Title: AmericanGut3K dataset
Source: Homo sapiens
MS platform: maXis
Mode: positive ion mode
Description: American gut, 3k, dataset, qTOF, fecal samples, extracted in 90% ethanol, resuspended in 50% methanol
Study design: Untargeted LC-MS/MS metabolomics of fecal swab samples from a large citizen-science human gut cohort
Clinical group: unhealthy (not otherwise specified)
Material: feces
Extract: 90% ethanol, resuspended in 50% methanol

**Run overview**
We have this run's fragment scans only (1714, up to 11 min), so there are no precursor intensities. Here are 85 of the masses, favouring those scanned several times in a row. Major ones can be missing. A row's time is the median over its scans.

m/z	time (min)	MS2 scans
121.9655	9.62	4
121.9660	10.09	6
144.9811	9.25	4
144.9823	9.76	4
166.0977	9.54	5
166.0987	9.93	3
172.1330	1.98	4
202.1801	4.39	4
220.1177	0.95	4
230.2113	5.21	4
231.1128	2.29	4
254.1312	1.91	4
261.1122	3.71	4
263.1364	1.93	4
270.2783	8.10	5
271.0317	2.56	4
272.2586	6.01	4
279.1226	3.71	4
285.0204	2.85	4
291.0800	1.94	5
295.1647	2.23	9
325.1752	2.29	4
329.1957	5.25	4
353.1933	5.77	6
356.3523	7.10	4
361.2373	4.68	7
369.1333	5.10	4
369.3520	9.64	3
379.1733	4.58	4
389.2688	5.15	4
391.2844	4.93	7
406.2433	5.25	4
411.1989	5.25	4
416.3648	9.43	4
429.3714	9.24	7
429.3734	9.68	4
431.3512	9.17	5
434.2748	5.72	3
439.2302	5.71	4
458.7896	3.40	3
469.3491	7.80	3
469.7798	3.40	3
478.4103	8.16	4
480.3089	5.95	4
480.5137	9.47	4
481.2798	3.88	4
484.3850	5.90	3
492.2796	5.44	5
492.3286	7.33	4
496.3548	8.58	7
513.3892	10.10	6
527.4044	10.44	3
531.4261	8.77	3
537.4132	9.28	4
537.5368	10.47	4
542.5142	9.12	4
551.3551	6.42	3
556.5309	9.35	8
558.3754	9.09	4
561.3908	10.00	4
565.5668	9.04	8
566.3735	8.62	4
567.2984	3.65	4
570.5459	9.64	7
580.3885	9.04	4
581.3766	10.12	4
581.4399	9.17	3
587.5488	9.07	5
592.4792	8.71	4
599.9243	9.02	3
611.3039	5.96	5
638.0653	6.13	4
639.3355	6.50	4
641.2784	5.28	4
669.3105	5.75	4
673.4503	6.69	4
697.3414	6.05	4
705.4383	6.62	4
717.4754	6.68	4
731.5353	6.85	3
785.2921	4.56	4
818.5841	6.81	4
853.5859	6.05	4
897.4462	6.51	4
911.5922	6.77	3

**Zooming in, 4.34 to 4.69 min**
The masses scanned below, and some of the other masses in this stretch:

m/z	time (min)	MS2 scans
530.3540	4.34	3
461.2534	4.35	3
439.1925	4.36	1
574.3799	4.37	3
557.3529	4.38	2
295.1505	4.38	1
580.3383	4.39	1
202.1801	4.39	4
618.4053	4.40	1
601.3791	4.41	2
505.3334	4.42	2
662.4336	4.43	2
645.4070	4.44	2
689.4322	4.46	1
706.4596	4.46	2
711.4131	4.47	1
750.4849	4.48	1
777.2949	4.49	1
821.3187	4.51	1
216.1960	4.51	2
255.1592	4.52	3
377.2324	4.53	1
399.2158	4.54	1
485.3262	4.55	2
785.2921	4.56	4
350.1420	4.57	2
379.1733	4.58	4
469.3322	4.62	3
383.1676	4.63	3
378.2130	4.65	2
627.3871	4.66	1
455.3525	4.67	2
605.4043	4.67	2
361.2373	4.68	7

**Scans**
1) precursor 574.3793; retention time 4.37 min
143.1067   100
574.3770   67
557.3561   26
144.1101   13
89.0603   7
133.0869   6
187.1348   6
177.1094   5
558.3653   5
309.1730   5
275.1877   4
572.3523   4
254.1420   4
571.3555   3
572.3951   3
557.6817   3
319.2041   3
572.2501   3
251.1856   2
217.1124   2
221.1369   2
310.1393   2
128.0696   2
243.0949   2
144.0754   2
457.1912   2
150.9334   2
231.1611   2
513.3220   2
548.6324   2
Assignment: Likely formula C26H52O12 ([M+NH4]+, ion C26H56NO12+). This scan alone may not settle the call.
Chance of each structure for C26H52O12 [M+NH4]+: CCCCCC(=O)OCCOCCOCCOCCOCCOCCOCCOCCOCCOCCO 0.34 | CCC(C)(C)C(=O)OCCOCCOCCOCCOCCOCCOCCOCCOCCOCCO 0.06 | other 0.60
Peak formulas, by exact mass: 89.0603 C4H9O2+ | 143.1067 C8H15O2+ | 574.3770 precursor

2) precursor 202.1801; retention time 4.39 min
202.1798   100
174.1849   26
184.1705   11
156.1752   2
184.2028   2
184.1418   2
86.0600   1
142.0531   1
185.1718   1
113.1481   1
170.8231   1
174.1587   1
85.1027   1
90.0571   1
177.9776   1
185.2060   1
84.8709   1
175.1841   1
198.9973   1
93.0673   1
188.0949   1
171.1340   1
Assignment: Likely formula C11H23NO2 ([M+H]+, ion C11H24NO2+). This scan alone may not settle the call.
Peak formulas, by exact mass: 86.0600 C4H8NO+ | 156.1752 C10H22N+ (CH2O2 lost) | 174.1849 C10H24NO+ (CO lost) | 202.1798 precursor

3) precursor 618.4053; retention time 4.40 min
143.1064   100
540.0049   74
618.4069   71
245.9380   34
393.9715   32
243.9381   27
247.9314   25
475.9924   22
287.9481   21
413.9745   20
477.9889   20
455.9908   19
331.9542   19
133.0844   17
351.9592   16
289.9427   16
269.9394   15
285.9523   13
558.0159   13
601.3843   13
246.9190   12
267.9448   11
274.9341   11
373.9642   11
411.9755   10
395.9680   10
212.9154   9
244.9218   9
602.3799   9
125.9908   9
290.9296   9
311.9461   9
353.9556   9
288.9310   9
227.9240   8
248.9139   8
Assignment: Ion formula C28H60NO13+; adduct and structure open. This scan alone may not settle the call. Some main peaks are unassigned, so the spectrum may be mixed.

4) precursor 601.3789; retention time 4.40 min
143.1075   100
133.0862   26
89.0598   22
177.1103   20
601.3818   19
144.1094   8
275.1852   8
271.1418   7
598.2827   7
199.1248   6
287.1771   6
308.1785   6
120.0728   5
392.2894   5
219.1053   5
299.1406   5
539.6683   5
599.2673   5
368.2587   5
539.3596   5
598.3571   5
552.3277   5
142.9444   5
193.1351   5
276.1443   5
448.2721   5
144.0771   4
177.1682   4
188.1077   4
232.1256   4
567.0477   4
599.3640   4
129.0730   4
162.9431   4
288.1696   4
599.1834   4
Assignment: Best ion formula, uncertain: C28H57O13+.

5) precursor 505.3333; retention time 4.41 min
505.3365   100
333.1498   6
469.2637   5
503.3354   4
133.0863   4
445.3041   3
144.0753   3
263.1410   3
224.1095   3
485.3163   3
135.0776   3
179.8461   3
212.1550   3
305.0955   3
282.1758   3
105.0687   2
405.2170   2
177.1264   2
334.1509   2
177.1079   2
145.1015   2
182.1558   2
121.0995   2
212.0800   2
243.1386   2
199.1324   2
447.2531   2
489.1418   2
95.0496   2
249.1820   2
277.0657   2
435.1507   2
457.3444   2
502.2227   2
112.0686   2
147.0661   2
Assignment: Best ion formula, uncertain: C26H49O9+. This scan alone may not settle the call.

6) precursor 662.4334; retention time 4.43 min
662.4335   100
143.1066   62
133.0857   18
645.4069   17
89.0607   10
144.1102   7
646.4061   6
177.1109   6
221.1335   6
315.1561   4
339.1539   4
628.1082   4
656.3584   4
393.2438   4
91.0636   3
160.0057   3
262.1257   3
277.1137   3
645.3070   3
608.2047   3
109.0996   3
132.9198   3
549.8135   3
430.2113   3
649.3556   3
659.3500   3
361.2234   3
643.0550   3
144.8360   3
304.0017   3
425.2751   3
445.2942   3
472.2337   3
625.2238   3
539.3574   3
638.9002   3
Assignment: Best ion formula, uncertain: C30H64NO14+. This scan alone may not settle the call.
Peak formulas, by exact mass: 143.1066 C8H15O2+ | 177.1109 C8H17O4+ | 221.1335 C17H17+ | 425.2751 C20H41O9+ | 645.4069 C30H61O14+ (NH3 lost) | 662.4335 precursor

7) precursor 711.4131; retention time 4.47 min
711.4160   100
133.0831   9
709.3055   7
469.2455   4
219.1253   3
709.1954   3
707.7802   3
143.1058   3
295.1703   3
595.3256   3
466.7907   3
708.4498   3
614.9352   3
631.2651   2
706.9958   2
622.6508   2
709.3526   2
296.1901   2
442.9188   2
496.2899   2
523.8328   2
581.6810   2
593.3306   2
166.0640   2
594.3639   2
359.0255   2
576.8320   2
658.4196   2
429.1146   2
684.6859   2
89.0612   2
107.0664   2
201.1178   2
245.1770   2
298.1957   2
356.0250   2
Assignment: Best ion formula, uncertain: C32H64NaO15+. Another ion of the same compound would help confirm this.

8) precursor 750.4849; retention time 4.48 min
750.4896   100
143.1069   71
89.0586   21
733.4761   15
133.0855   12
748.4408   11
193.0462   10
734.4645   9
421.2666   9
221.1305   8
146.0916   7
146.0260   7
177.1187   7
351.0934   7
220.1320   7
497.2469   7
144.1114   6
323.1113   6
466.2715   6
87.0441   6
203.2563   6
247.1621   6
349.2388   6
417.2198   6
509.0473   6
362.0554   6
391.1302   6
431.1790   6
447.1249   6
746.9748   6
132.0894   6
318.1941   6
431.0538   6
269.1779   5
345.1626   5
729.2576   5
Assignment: Low-mass fragments fit 146.0916 C5H12N3O2+, 143.1069 C8H15O2+, 89.0586 C4H9O2+, 87.0441 C4H7O2+. Commonly read as 89.0586 (polyethylene glycol unit), though other structures fit. No confident formula. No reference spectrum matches.

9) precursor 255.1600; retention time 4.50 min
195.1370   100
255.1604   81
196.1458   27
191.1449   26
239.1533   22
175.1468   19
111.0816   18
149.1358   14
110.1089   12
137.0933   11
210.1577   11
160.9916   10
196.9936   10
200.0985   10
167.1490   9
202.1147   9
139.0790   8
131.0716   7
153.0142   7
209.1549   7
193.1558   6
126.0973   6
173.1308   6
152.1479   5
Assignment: Best ion formula, uncertain: C14H23O4+. This scan alone may not settle the call.
Peak formulas, by exact mass: 175.1468 C13H19+ (CH4O4 lost) | 195.1370 C12H19O2+ (C2H4O2 lost) | 255.1604 precursor

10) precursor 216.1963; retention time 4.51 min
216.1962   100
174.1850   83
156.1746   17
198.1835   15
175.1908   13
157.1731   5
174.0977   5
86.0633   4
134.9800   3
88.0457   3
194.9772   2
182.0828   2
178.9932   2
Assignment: Likely formula C12H25NO2 ([M+H]+, ion C12H26NO2+). This scan alone may not settle the call.
Chance of each structure for C12H25NO2 [M+H]+: CC(=O)NCCCCCCCCCCO (in silico) 0.09 | CCCCCCCCN(CCO)C(C)=O (in silico) 0.05 | other 0.86
Peak formulas, by exact mass: 156.1746 C10H22N+ (C2H4O2 lost) | 174.1850 C10H24NO+ (C2H2O lost) | 198.1835 C12H24NO+ (H2O lost) | 216.1962 precursor

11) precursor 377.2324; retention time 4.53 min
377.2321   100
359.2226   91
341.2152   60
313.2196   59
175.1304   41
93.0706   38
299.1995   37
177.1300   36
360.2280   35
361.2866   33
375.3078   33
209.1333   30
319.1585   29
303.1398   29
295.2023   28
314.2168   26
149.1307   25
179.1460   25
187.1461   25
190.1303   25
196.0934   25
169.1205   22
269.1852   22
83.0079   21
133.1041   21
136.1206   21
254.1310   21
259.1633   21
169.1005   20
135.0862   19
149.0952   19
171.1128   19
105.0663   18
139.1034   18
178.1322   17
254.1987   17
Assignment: Ion formula C22H33O5+; adduct and structure open. Some main peaks are unassigned, so the spectrum may be mixed.

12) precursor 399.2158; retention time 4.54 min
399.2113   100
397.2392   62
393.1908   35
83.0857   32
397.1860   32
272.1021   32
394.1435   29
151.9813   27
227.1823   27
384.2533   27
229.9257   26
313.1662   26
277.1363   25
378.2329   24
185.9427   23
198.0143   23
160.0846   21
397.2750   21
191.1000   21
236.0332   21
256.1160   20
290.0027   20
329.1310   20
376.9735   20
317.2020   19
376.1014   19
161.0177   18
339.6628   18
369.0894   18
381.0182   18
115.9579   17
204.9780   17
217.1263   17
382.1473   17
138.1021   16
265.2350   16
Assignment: Ion formula C22H32NaO5+; adduct and structure open. Another ion of the same compound would help confirm this.

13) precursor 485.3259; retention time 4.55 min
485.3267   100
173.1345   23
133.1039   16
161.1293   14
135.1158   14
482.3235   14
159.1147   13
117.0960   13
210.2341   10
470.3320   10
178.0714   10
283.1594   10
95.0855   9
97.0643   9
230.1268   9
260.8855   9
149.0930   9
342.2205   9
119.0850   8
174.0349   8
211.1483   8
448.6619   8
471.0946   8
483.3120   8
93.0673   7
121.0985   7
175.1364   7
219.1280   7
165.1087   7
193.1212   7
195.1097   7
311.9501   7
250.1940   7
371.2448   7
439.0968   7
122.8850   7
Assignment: Ion formula C30H45O5+; adduct and structure open. This scan alone may not settle the call.

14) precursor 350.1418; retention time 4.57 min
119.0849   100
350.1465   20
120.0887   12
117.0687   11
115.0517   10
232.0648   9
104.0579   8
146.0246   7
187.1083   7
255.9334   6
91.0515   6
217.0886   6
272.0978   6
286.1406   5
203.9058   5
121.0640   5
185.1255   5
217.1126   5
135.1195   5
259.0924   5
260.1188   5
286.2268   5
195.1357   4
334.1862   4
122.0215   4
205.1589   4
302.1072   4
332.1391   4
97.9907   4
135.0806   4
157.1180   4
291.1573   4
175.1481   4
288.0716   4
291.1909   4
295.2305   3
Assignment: Best ion formula, uncertain: C19H17FN5O+.
Chance of each structure for C19H16FN5O [M+H]+: Cc1ccc(C)c(Cn2cnc3c(nnn3-c3ccc(F)cc3)c2=O)c1 0.38 | Cc1ccc(C)c(Cn2cnc3c(nnn3-c3cccc(F)c3)c2=O)c1 0.03 | other 0.59
Peak formulas, by exact mass: 117.0687 C9H9+ | 119.0849 C9H11+ | 121.0640 C8H9O+ | 217.0886 C11H10FN4+ | 217.1126 C13H14FN2+

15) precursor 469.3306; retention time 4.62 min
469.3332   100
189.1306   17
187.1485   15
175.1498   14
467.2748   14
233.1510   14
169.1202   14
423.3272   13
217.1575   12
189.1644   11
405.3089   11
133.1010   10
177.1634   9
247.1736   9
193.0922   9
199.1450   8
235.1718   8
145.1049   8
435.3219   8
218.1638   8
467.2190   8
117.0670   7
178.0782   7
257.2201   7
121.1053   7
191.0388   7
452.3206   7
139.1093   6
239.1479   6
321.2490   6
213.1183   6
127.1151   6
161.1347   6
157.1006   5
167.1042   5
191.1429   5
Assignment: Ion formula C30H45O4+; adduct and structure open.

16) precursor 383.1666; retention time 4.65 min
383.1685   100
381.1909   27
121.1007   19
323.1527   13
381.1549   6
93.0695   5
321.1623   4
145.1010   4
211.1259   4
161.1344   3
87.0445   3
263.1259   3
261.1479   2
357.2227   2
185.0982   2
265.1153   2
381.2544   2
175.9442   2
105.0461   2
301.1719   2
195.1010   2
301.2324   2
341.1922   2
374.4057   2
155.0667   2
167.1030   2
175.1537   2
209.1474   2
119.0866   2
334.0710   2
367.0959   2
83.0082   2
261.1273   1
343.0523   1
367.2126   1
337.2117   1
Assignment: Best ion formula, uncertain: C17H28NaO8+. This scan alone may not settle the call.

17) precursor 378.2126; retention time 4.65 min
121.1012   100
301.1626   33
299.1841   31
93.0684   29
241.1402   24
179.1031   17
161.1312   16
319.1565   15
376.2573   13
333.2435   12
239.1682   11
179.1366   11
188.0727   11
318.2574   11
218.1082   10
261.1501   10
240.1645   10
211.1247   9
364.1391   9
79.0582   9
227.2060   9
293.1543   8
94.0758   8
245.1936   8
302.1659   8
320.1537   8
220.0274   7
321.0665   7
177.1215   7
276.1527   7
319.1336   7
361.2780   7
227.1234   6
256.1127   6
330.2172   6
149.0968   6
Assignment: Best ion formula, uncertain: C17H32NO8+.
Peak formulas, by exact mass: 121.1012 C9H13+ | 161.1312 C12H17+ | 299.1841 C16H27O5+ (CH5NO3 lost) | 301.1626 C15H25O6+ (C2H7NO2 lost)

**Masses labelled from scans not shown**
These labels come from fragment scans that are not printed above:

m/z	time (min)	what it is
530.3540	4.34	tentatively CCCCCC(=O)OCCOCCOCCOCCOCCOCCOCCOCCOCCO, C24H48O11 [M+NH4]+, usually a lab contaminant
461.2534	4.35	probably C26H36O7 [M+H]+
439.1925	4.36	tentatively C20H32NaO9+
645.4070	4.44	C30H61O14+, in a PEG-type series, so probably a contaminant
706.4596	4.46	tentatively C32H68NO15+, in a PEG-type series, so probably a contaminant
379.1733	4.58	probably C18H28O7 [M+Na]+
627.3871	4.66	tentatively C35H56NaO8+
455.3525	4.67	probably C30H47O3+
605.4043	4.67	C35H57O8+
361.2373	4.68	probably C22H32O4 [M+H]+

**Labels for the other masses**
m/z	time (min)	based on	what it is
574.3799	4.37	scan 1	probably C26H52O12 [M+NH4]+, in a PEG-type series, so probably a contaminant
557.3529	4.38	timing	probably [M+H]+ of the molecule that gives 574.3799 (C26H52O12), in a PEG-type series, so probably a contaminant
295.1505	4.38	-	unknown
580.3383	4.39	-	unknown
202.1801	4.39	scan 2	probably C11H23NO2 [M+H]+
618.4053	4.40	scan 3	probably C28H60NO13+ (the spectrum may be mixed), in a PEG-type series, so probably a contaminant
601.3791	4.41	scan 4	tentatively C28H57O13+, in a PEG-type series, so probably a contaminant
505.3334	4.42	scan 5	tentatively C26H49O9+
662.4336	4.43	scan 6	tentatively C30H64NO14+, in a PEG-type series, so probably a contaminant
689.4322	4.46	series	probably a PEG-type polymer or detergent, in a series 44.026 Da apart in neutral mass
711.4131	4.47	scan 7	tentatively C32H64NaO15+
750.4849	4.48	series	probably a PEG-type polymer or detergent, in a series 44.026 Da apart in neutral mass
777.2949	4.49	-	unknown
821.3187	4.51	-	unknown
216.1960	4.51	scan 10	probably C12H25NO2 [M+H]+
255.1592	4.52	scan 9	tentatively C14H23O4+
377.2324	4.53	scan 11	probably C22H33O5+ (the spectrum may be mixed)
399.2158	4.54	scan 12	probably C22H32NaO5+
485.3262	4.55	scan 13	probably C30H45O5+
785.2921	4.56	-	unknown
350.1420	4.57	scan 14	tentatively C19H17FN5O+
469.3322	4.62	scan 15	probably C30H45O4+
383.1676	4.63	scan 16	tentatively C17H28NaO8+
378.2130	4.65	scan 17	tentatively C17H32NO8+

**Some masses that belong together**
- At 4.37 min, 2 masses probably come from one molecule, C26H52O12, in a PEG-type series, so probably a contaminant: 574.3799 [M+NH4]+ and 557.3529 [M+H]+.